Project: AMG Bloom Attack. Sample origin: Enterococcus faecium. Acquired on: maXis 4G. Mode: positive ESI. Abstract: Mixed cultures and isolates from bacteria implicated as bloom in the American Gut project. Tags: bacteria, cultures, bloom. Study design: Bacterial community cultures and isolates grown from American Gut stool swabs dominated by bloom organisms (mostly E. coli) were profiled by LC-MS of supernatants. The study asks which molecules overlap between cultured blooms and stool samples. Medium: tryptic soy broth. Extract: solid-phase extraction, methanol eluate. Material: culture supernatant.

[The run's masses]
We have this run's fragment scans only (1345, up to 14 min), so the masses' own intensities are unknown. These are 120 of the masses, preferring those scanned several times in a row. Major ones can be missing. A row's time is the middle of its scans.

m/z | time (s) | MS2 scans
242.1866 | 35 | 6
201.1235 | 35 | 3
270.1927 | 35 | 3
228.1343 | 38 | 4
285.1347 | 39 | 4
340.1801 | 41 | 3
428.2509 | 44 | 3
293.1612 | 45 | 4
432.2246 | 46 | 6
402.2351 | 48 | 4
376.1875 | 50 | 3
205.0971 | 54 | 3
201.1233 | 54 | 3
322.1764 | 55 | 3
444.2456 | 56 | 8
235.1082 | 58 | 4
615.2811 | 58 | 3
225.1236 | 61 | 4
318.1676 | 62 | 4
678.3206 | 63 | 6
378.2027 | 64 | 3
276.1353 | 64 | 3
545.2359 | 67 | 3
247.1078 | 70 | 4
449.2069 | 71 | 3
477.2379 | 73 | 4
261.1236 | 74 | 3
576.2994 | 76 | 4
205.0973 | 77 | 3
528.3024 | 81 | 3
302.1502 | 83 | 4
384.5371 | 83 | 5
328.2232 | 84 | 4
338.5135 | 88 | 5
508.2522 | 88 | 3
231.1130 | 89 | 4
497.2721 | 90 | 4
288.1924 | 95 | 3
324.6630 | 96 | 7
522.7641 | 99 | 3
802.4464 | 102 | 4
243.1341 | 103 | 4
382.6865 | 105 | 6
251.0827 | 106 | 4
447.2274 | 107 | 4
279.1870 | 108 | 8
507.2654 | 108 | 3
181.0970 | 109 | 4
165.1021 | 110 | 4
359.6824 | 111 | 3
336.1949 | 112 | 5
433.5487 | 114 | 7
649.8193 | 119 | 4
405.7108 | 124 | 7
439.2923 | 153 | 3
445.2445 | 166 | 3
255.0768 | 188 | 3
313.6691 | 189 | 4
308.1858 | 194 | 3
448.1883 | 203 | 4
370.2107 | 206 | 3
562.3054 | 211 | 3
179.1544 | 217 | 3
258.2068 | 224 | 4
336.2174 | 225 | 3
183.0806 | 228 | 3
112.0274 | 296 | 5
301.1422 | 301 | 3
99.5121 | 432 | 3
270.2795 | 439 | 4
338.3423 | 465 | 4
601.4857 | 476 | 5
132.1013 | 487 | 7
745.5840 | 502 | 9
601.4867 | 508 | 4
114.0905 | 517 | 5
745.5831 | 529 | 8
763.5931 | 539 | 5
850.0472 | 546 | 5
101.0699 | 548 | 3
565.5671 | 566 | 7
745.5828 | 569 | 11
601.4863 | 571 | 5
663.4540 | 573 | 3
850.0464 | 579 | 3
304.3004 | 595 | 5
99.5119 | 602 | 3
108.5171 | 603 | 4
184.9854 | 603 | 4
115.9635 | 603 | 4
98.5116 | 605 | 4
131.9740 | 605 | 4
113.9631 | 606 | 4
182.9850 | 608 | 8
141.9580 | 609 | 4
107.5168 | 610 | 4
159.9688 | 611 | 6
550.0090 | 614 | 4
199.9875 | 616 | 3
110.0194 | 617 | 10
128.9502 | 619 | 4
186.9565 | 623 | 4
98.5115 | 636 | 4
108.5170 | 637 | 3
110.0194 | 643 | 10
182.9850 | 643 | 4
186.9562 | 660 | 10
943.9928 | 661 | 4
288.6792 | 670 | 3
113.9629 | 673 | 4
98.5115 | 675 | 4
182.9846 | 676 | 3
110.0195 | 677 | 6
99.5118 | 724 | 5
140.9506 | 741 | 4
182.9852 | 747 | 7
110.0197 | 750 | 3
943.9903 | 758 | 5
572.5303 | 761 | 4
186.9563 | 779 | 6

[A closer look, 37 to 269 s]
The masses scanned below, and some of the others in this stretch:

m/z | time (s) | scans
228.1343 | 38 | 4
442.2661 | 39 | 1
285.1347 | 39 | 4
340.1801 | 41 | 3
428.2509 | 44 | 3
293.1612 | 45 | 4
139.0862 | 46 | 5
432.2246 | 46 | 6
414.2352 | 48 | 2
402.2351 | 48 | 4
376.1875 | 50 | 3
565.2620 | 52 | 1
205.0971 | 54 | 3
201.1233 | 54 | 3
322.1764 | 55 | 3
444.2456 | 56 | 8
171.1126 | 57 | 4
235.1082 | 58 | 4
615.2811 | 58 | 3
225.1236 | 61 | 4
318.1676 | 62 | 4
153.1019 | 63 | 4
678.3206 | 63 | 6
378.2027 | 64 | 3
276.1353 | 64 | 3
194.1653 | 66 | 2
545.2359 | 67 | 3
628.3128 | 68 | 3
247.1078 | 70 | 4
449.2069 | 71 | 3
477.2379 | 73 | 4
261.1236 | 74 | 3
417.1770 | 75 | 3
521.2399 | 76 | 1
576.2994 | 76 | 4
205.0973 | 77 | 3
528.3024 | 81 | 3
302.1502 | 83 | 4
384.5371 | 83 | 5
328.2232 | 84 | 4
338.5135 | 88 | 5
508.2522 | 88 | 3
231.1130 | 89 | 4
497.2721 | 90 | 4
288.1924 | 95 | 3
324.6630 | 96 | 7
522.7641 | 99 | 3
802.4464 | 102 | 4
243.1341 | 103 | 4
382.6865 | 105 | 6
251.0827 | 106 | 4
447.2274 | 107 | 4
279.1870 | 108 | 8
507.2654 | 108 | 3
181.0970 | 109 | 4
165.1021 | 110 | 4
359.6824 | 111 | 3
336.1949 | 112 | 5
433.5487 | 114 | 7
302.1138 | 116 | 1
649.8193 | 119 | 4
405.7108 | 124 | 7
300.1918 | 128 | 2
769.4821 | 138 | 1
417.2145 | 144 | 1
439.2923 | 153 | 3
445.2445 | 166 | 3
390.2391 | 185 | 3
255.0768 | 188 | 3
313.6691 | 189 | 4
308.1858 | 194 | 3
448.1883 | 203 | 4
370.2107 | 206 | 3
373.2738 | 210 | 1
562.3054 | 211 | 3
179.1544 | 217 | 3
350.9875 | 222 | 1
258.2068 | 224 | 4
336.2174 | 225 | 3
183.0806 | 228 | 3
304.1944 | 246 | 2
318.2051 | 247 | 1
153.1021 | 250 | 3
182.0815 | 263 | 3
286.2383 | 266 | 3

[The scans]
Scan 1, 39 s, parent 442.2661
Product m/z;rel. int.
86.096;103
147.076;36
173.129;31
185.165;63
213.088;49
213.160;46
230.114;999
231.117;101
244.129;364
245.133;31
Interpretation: Ion C20H36N5O6+, likely [M+H]+ of C20H35N5O6; structure open.
Fragment ions: 86.096 C5H12N+ | 185.165 C10H21N2O+ | 213.160 C11H21N2O2+ | 230.114 C9H16N3O4+ | 244.129 C10H18N3O4+
Structure candidates for C20H35N5O6 [M+H]+, most likely first: CCC(C)C(N)C(=O)NC(C(=O)N1CCCC1C(=O)NC(CC(N)=O)C(=O)O)C(C)C (in silico): 8% | CC(C)CC(N)C(=O)NC(C(=O)N1CCCC1C(=O)NC(CC(N)=O)C(=O)O)C(C)C (in silico): 4% | not listed: 88%

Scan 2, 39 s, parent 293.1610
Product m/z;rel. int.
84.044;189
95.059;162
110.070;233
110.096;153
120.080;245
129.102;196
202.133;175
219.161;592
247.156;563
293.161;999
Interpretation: Best ion formula, uncertain: C14H21N4O3+. Class: Carboxylic acids and derivatives.
Fragment ions: 84.044 C4H6NO+ | 95.059 C5H7N2+ | 110.070 C5H8N3+ | 110.096 C7H12N+ | 120.080 C8H10N+ | 129.102 C6H13N2O+ | 202.133 C12H16N3+ loss of C2H5NO3 | 219.161 C12H19N4+ loss of C2H2O3 | 247.156 C13H19N4O+ loss of CH2O2 | 293.161 C14H21N4O3+ precursor

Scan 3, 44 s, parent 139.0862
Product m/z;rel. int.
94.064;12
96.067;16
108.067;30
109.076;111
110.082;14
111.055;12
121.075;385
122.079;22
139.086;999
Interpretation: Ion C7H11N2O+, likely [M+H]+ of C7H10N2O; structure open.
Fragment ions: 109.076 C6H9N2+ loss of CH2O | 121.075 C7H9N2+ loss of H2O | 139.086 C7H11N2O+ precursor
Structure candidates for C7H10N2O [M+H]+, most likely first: 2-(3-methylpyrazin-2-yl)ethanol, Cc1nccnc1CCO: 24% | 2-(6-methylpyrazin-2-yl)ethanol, Cc1cncc(CCO)n1: 21% | 2-(5-methylpyrazin-2-yl)ethanol, Cc1cnc(CCO)cn1: 5% | 3-(2-methyl-1H-imidazol-5-yl)prop-2-en-1-ol, Cc1ncc(C=CCO)[nH]1: 3% | not listed: 47%

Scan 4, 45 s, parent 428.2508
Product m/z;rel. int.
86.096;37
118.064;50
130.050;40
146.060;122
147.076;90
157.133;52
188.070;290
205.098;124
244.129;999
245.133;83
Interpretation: Ion C19H34N5O6+, likely [M+H]+ of C19H33N5O6; structure open. Class: Polypeptides.
Fragment ions: 118.064 C8H8N+ | 130.050 C5H8NO3+ | 146.060 C9H8NO+ | 147.076 C5H11N2O3+ | 157.133 C8H17N2O+ | 188.070 C11H10NO2+ | 244.129 C10H18N3O4+
Structure candidates for C19H33N5O6 [M+H]+, most likely first: CC(C)CC(NC(=O)C(C)N)C(=O)N1CCCC1C(=O)NC(CCC(N)=O)C(=O)O (in silico): 13% | CCC(C)C(NC(=O)C(C)N)C(=O)N1CCCC1C(=O)NC(CCC(N)=O)C(=O)O (in silico): 8% | not listed: 79%

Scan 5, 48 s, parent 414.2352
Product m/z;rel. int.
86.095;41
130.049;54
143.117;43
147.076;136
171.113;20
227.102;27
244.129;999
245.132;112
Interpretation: Ion C18H32N5O6+, likely [M+H]+ of C18H31N5O6; structure open. Class: Polypeptides.
Fragment ions: 86.095 C5H12N+ | 130.049 C5H8NO3+ | 143.117 C7H15N2O+ | 147.076 C5H11N2O3+ | 244.129 C10H18N3O4+
Structure candidates for C18H31N5O6 [M+H]+, most likely first: CCC(C)C(NC(=O)CN)C(=O)N1CCCC1C(=O)NC(CCC(N)=O)C(=O)O (in silico): 11% | CC(C)CC(NC(=O)CN)C(=O)N1CCCC1C(=O)NC(CCC(N)=O)C(=O)O (in silico): 5% | not listed: 84%

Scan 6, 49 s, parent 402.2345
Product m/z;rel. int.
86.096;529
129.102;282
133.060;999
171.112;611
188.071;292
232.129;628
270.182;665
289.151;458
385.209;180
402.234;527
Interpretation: Ion C17H32N5O6+, likely [M+H]+ of C17H31N5O6; structure open.
Fragment ions: 86.096 C5H12N+ | 129.102 C6H13N2O+ | 133.060 C4H9N2O3+ | 171.112 C8H15N2O2+ | 232.129 C9H18N3O4+ | 402.234 C17H32N5O6+ precursor
Structure candidates for C17H31N5O6 [M+H]+, most likely first: CCC(C)C(N)C(=O)NCC(=O)NC(C(=O)NC(CC(N)=O)C(=O)O)C(C)C (in silico): 7% | CC(C)CC(N)C(=O)NCC(=O)NC(C(=O)NC(CC(N)=O)C(=O)O)C(C)C (in silico): 5% | not listed: 88%

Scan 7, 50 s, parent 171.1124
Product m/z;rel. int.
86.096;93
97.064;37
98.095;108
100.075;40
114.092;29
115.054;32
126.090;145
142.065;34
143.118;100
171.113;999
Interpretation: Composition C8H15N2O2+; not identified further. Class: Carboxylic acids and derivatives. Possibly formed in the source.
Fragment ions: 86.096 C5H12N+ loss of C3H3NO2 | 97.064 C6H9O+ loss of C2H6N2O | 98.095 C6H12N+ loss of C2H3NO2 | 100.075 C5H10NO+ loss of C3H5NO | 114.092 C6H12NO+ loss of C2H3NO | 126.090 C7H12NO+ loss of CH3NO | 143.118 C7H15N2O+ loss of CO | 171.113 C8H15N2O2+ precursor

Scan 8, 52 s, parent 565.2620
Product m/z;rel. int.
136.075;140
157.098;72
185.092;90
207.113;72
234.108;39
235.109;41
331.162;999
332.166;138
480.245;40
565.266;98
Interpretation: Ion C25H37N6O9+, likely [M+H]+ of C25H36N6O9; structure open. Class: Polypeptides.
Fragment ions: 136.075 C8H10NO+ | 157.098 C7H13N2O2+ | 185.092 C8H13N2O3+ | 207.113 C11H15N2O2+ | 565.266 C25H37N6O9+ precursor
Structure candidates for C25H36N6O9 [M+H]+, most likely first: CC(N)C(=O)NC(Cc1ccc(O)cc1)C(=O)N1CCCC1C(=O)NC(CO)C(=O)NCC(=O)NC(C)C(=O)O (in silico): 10% | CC(NC(=O)CNC(=O)C(CO)NC(=O)C1CCCN1C(=O)C(C)NC(=O)C(N)Cc1ccc(O)cc1)C(=O)O (in silico): 3% | not listed: 87%

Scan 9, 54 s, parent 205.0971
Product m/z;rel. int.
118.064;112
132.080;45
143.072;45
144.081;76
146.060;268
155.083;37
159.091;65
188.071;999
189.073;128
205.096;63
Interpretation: [M+H]+, C11H12N2O2, NC(Cc1c[nH]c2ccccc12)C(=O)O, Tryptophan [level 2] Alternative with the same formula: O=C(O)CNCc1c[nH]c2ccccc12. Class: Organoheterocyclic compounds / Indoles and derivatives.
Fragment ions: 118.064 C8H8N+ loss of C3H5NO2 | 132.080 C9H10N+ loss of C2H3NO2 | 144.081 C10H10N+ loss of CH3NO2 | 146.060 C9H8NO+ loss of C2H5NO | 159.091 C10H11N2+ loss of CH2O2 | 188.071 C11H10NO2+ loss of NH3 | 205.096 C11H13N2O2+ precursor

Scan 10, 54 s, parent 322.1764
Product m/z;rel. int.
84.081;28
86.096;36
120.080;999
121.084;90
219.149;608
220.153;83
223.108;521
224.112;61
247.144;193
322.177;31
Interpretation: Composition C16H24N3O4+; not identified further. Class: Polypeptides. Possibly formed in the source.
Fragment ions: 120.080 C8H10N+ | 219.149 C13H19N2O+ | 223.108 C11H15N2O3+ loss of C5H9NO | 247.144 C14H19N2O2+ loss of C2H5NO2

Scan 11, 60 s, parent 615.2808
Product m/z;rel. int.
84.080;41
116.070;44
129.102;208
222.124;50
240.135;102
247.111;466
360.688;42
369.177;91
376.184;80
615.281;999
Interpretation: Ion C26H43N6O9S+, likely [M+H]+ of C26H42N6O9S; structure open. Class: Polypeptides.
Fragment ions: 84.080 C5H10N+ | 116.070 C5H10NO2+ | 129.102 C6H13N2O+ | 240.135 C11H18N3O3+ | 615.281 C26H43N6O9S+ precursor
Structure candidates for C26H42N6O9S [M+H]+, most likely first: CSCCC(NC(=O)C1CCCN1C(=O)C(CCC(=O)O)NC(=O)C(CCCCN)NC(=O)C1CCC(=O)N1)C(=O)O (in silico): 23% | not listed: 77%

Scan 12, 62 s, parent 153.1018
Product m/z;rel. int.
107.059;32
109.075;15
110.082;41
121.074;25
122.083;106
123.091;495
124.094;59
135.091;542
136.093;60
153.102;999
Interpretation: Ion C8H13N2O+, likely [M+H]+ of C8H12N2O; structure open.
Fragment ions: 107.059 C6H7N2+ loss of C2H6O | 122.083 C7H10N2+• | 123.091 C7H11N2+ loss of CH2O | 135.091 C8H11N2+ loss of H2O | 153.102 C8H13N2O+ precursor

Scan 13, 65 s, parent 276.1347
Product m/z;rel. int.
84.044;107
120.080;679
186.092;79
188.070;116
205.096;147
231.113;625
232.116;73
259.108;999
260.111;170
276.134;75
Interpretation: Composition C14H18N3O3+; not identified further.
Fragment ions: 84.044 C4H6NO+ | 120.080 C8H10N+ | 186.092 C12H12NO+ loss of C2H6N2O2 | 188.070 C11H10NO2+ loss of C3H8N2O | 205.096 C11H13N2O2+ loss of C3H5NO | 231.113 C13H15N2O2+ loss of CH3NO | 259.108 C14H15N2O3+ loss of NH3 | 276.134 C14H18N3O3+ precursor

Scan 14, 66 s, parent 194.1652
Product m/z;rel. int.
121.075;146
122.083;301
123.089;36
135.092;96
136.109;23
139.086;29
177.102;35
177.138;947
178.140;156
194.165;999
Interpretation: Ion C11H20N3+, likely [M+H]+ of C11H19N3; structure open. Class: Diazines.
Fragment ions: 121.075 C7H9N2+ loss of C4H11N | 122.083 C7H10N2+• | 135.092 C8H11N2+ loss of C3H9N | 177.138 C11H17N2+ loss of NH3 | 194.165 C11H20N3+ precursor

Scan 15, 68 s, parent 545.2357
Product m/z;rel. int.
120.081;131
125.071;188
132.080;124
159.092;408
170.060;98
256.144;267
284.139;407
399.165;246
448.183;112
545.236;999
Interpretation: Ion C25H33N6O8+, likely [M+H]+ of C25H32N6O8; structure open. Class: Polypeptides.
Fragment ions: 120.081 C8H10N+ | 125.071 C6H9N2O+ | 132.080 C9H10N+ | 159.092 C10H11N2+ | 170.060 C11H8NO+ | 256.144 C15H18N3O+ | 284.139 C16H18N3O2+ | 399.165 C20H23N4O5+ | 545.236 C25H33N6O8+ precursor
Structure candidates for C25H32N6O8 [M+H]+, most likely first: NC(=O)CCC(NC(=O)C(CC(=O)O)NC(=O)C(Cc1c[nH]c2ccccc12)NC(=O)C1CCCN1)C(=O)O (in silico): 21% | not listed: 79%

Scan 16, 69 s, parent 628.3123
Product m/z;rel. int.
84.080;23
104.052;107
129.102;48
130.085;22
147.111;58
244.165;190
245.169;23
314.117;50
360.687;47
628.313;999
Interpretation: Ion C27H46N7O8S+, likely [M+H]+ of C27H45N7O8S; structure open. Class: Polypeptides.
Fragment ions: 84.080 C5H10N+ | 104.052 C4H10NS+ | 129.102 C6H13N2O+ | 244.165 C11H22N3O3+ | 628.313 C27H46N7O8S+ precursor
Structure candidates for C27H45N7O8S [M+H]+, most likely first: CSCCC(NC(=O)C(C)NC(=O)C1CCC(=O)N1)C(=O)NC(C)C(=O)N1CCCC1C(=O)NC(CCCCN)C(=O)O (in silico): 20% | not listed: 80%

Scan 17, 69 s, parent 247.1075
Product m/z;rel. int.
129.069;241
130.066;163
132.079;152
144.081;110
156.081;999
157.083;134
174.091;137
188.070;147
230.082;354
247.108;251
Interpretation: Ion C13H15N2O3+, likely [M+H]+ of C13H14N2O3; structure open.
Fragment ions: 129.069 C10H9+ | 132.079 C9H10N+ | 144.081 C10H10N+ | 156.081 C11H10N+ loss of C2H5NO3 | 174.091 C11H12NO+ loss of C2H3NO2 | 188.070 C11H10NO2+ loss of C2H5NO | 247.108 C13H15N2O3+ precursor
Structure candidates for C13H14N2O3 [M+H]+, most likely first: O=C(O)C1Cc2c([nH]c3ccccc23)C(CO)N1: 43% | 2-amino-5-(1H-indol-3-yl)-4-oxopentanoic acid, NC(CC(=O)Cc1c[nH]c2ccccc12)C(=O)O: 4% | not listed: 53%

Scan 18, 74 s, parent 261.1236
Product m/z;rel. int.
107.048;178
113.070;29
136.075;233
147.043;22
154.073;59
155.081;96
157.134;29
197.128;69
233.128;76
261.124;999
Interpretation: [M+H]+ of C14H16N2O3. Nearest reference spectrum cyclo(tyrosyl-prolyl), O=C1C(Cc2ccc(O)cc2)N=C(O)C2CCCN12; the fit is partial, so an isomer is as likely.
Fragment ions: 107.048 C7H7O+ | 113.070 C5H9N2O+ | 136.075 C8H10NO+ | 147.043 C9H7O2+ | 154.073 C7H10N2O2+• | 155.081 C7H11N2O2+ | 233.128 C13H17N2O2+ loss of CO | 261.124 C14H17N2O3+ precursor

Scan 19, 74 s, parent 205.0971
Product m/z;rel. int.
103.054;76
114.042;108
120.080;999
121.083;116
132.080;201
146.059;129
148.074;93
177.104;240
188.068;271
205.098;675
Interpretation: Composition C11H13N2O2+; not identified further.
Fragment ions: 103.054 C8H7+ | 120.080 C8H10N+ loss of C3H3NO2 | 132.080 C9H10N+ loss of C2H3NO2 | 146.059 C9H8NO+ loss of C2H5NO | 205.098 C11H13N2O2+ precursor
Structure candidates for C11H12N2O2 [M+H]+, most likely first: O=C1CNC(=O)C(Cc2ccccc2)N1: 25% | not listed: 75%

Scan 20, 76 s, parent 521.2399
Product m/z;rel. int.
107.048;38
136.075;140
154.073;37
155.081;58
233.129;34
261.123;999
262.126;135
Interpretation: Elutes with scan 18, and together they fit one molecule, C14H16N2O3, as [M+H]+ there and [2M+H]+ here. That would make the ion C28H33N4O6+.
Fragment ions: 136.075 C8H10NO+ | 155.081 C7H11N2O2+ | 261.123 C14H17N2O3+

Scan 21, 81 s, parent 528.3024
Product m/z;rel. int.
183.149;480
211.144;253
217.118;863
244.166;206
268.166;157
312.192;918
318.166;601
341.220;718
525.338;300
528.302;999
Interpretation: Ion C24H42N5O8+, likely [M+H]+ of C24H41N5O8; structure open. Class: Polypeptides.
Fragment ions: 183.149 C10H19N2O+ | 211.144 C11H19N2O2+ | 217.118 C9H17N2O4+ | 268.166 C13H22N3O3+ | 318.166 C13H24N3O6+ | 341.220 C21H29N2O2+ | 528.302 C24H42N5O8+ precursor

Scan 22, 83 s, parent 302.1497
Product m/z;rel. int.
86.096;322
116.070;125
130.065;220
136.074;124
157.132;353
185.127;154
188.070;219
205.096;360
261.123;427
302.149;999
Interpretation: Composition C16H20N3O3+; not identified further. Class: Carboxylic acids and derivatives.
Fragment ions: 86.096 C5H12N+ | 116.070 C5H10NO2+ | 130.065 C9H8N+ | 188.070 C11H10NO2+ | 205.096 C11H13N2O2+ loss of C5H7NO | 261.123 C14H17N2O3+ loss of C2H3N | 302.149 C16H20N3O3+ precursor

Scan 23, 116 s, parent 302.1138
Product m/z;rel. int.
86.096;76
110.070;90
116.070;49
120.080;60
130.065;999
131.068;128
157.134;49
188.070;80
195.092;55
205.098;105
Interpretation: Ion C15H16N3O4+, likely [M+H]+ of C15H15N3O4; structure open.
Fragment ions: 110.070 C5H8N3+ | 116.070 C5H10NO2+ | 120.080 C8H10N+ | 130.065 C9H8N+ | 188.070 C11H10NO2+ | 195.092 C13H11N2+

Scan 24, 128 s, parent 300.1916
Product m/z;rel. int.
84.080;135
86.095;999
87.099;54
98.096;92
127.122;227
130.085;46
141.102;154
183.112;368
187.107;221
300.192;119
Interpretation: Composition C14H26N3O4+; not identified further.
Fragment ions: 84.080 C5H10N+ | 86.095 C5H12N+ | 98.096 C6H12N+ | 127.122 C7H15N2+ | 141.102 C7H13N2O+ | 183.112 C9H15N2O2+ | 187.107 C8H15N2O3+ | 300.192 C14H26N3O4+ precursor

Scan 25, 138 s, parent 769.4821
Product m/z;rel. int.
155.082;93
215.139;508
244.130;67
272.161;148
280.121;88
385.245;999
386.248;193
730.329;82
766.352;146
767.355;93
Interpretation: Composition C36H65N8O10+; not identified further. Class: Polypeptides.
Fragment ions: 215.139 C10H19N2O3+ | 244.130 C11H14N7+

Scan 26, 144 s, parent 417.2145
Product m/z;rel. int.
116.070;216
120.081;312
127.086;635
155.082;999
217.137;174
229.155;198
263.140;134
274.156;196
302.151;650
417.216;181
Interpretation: Ion C21H29N4O5+, likely [M+H]+ of C21H28N4O5; structure open.
Fragment ions: 116.070 C5H10NO2+ | 120.081 C8H10N+ | 127.086 C6H11N2O+ | 155.082 C7H11N2O2+ | 229.155 C11H21N2O3+ | 263.140 C17H17N3+• | 274.156 C17H22O3+• | 417.216 C21H29N4O5+ precursor
Structure candidates for C21H28N4O5 [M+H]+, most likely first: NCC(=O)N1CCCC1C(=O)NC(Cc1ccccc1)C(=O)N1CCCC1C(=O)O (in silico): 21% | not listed: 79%

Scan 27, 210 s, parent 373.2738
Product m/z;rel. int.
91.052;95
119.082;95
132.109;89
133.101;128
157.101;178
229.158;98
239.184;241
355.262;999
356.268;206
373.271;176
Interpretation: Composition C24H37O3+; not identified further. Class: Steroids and steroid derivatives.
Fragment ions: 133.101 C10H13+ | 157.101 C12H13+ | 229.158 C16H21O+ | 355.262 C24H35O2+ loss of H2O | 373.271 C24H37O3+ precursor

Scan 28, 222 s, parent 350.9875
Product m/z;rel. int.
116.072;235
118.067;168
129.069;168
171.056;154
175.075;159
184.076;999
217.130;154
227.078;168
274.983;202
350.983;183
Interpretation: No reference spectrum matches. Formula: undetermined. Fragments with one fitting formula: 129.069 C10H9+.

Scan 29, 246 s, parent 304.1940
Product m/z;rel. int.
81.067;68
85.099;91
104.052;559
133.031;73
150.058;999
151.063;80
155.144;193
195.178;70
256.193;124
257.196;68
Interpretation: [M+H]+ of C15H29NO3S; a weak lead is 2-(decanoylamino)-4-methylsulfanylbutanoic acid, CCCCCCCCCC(=O)NC(CCSC)C(=O)O or something close to it. A better scan would help confirm this.
Fragment ions: 104.052 C4H10NS+ | 133.031 C5H9O2S+ | 150.058 C5H12NO2S+
Structure candidates for C15H29NO3S [M+H]+, most likely first: 2-(decanoylamino)-4-methylsulfanylbutanoic acid, CCCCCCCCCC(=O)NC(CCSC)C(=O)O: 29% | not listed: 71%

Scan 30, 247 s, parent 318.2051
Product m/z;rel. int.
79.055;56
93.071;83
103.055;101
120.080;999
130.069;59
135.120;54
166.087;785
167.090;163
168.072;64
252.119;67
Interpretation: Composition C19H28NO3+; not identified further. A better scan would help confirm this.

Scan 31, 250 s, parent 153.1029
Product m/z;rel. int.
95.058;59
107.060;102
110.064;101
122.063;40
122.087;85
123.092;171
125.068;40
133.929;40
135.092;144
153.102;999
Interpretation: Best ion formula, uncertain: C8H13N2O+.

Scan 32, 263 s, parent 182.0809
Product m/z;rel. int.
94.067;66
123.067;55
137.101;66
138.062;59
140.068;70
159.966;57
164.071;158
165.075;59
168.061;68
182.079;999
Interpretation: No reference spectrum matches. Formula: undetermined.

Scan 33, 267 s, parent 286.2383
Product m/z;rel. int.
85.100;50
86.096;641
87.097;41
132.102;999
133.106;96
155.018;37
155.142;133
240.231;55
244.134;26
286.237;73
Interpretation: [M+H]+ of C16H31NO3; a weak lead is 2-(decanoylamino)hexanoic acid, CCCCCCCCCC(=O)NC(CCCC)C(=O)O or something close to it. Class: Carboxylic acids and derivatives.
Fragment ions: 85.100 C6H13+ | 86.096 C5H12N+ | 132.102 C6H14NO2+ | 155.142 C10H19O+ | 240.231 C15H30NO+ loss of CH2O2 | 286.237 C16H32NO3+ precursor

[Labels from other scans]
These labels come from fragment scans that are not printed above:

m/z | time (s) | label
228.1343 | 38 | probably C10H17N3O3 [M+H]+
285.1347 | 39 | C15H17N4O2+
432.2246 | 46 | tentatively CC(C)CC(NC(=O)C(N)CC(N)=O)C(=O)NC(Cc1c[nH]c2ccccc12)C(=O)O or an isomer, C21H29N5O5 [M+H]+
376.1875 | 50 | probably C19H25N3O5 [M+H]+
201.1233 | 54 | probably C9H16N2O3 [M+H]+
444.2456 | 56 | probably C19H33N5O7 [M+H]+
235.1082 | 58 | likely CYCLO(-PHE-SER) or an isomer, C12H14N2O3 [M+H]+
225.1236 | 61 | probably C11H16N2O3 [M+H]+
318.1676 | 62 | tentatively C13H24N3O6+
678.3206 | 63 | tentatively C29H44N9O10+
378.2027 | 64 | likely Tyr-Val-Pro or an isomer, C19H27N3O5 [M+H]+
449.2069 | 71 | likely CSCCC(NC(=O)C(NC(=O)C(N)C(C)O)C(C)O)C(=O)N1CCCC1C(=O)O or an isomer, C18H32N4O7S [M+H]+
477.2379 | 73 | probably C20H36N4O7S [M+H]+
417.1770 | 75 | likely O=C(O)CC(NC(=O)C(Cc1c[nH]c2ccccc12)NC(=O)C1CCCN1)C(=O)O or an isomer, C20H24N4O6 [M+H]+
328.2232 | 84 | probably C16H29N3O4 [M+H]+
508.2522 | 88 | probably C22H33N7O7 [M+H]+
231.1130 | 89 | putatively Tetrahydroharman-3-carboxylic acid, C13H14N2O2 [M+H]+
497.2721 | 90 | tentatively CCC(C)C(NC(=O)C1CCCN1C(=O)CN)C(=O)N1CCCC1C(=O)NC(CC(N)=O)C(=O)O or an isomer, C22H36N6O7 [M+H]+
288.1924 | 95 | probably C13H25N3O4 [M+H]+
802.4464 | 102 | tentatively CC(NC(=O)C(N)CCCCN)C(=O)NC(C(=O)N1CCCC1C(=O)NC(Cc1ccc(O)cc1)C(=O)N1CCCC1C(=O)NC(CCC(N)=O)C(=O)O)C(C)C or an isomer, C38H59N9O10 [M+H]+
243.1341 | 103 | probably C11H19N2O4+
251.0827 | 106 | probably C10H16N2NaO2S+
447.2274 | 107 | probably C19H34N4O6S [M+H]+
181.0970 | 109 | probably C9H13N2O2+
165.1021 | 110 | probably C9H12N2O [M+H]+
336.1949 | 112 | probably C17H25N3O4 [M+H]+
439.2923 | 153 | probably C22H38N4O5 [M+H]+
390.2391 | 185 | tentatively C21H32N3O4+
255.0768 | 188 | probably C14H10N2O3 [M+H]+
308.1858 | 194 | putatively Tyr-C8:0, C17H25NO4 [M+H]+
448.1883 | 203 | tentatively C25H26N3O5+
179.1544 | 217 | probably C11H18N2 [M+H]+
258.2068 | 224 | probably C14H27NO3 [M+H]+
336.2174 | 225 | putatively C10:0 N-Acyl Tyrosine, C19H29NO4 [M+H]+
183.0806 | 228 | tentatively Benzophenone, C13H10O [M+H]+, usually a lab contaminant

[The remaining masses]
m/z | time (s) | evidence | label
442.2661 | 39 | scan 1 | probably C20H35N5O6 [M+H]+
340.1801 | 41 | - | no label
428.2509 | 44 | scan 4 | probably C19H33N5O6 [M+H]+
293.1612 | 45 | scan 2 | tentatively C14H21N4O3+
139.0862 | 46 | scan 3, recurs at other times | probably C7H10N2O [M+H]+ (perhaps background, or a peak's tail)
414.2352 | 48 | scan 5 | probably C18H31N5O6 [M+H]+
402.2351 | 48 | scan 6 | probably C17H31N5O6 [M+H]+
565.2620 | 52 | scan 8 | probably C25H36N6O9 [M+H]+
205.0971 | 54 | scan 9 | putatively Tryptophan or an isomer, C11H12N2O2 [M+H]+
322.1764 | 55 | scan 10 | C16H24N3O4+
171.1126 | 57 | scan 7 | C8H15N2O2+
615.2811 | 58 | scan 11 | probably C26H42N6O9S [M+H]+
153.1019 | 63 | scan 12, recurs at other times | probably C8H12N2O [M+H]+ (perhaps background, or a peak's tail)
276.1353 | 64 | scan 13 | C14H18N3O3+
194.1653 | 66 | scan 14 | probably C11H19N3 [M+H]+
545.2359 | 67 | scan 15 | probably C25H32N6O8 [M+H]+
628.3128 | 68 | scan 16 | probably C27H45N7O8S [M+H]+
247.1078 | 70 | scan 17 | probably C13H14N2O3 [M+H]+
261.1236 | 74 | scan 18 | tentatively cyclo(tyrosyl-prolyl) or an isomer, C14H16N2O3 [M+H]+
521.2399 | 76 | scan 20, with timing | probably [2M+H]+ of the molecule that gives 261.1236 (tentatively cyclo(tyrosyl-prolyl) or an isomer)
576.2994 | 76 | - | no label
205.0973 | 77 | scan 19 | C11H13N2O2+
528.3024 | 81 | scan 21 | probably C24H41N5O8 [M+H]+
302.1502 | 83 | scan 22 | C16H20N3O3+
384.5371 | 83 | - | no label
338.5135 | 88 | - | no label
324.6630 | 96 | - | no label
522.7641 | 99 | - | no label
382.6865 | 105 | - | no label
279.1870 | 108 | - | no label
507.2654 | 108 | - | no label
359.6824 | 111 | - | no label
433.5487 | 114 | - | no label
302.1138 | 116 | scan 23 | probably C15H15N3O4 [M+H]+
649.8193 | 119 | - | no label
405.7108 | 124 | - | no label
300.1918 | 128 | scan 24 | C14H26N3O4+
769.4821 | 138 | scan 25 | C36H65N8O10+
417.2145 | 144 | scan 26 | probably C21H28N4O5 [M+H]+
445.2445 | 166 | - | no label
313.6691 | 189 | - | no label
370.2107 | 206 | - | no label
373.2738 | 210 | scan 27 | C24H37O3+
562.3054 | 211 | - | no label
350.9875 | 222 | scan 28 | no label
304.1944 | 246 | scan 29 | tentatively 2-(decanoylamino)-4-methylsulfanylbutanoic acid or an isomer, C15H29NO3S [M+H]+
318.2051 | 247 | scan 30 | probably C19H28NO3+
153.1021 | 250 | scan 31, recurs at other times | tentatively C8H13N2O+ (perhaps background, or a peak's tail)
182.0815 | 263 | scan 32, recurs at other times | no label (perhaps background, or a peak's tail)
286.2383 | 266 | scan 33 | tentatively 2-(decanoylamino)hexanoic acid or an isomer, C16H31NO3 [M+H]+

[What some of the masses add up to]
- At 74 s, 2 masses probably come from one molecule, tentatively cyclo(tyrosyl-prolyl) or an isomer (C14H16N2O3): 261.1236 [M+H]+ and 521.2399 [2M+H]+.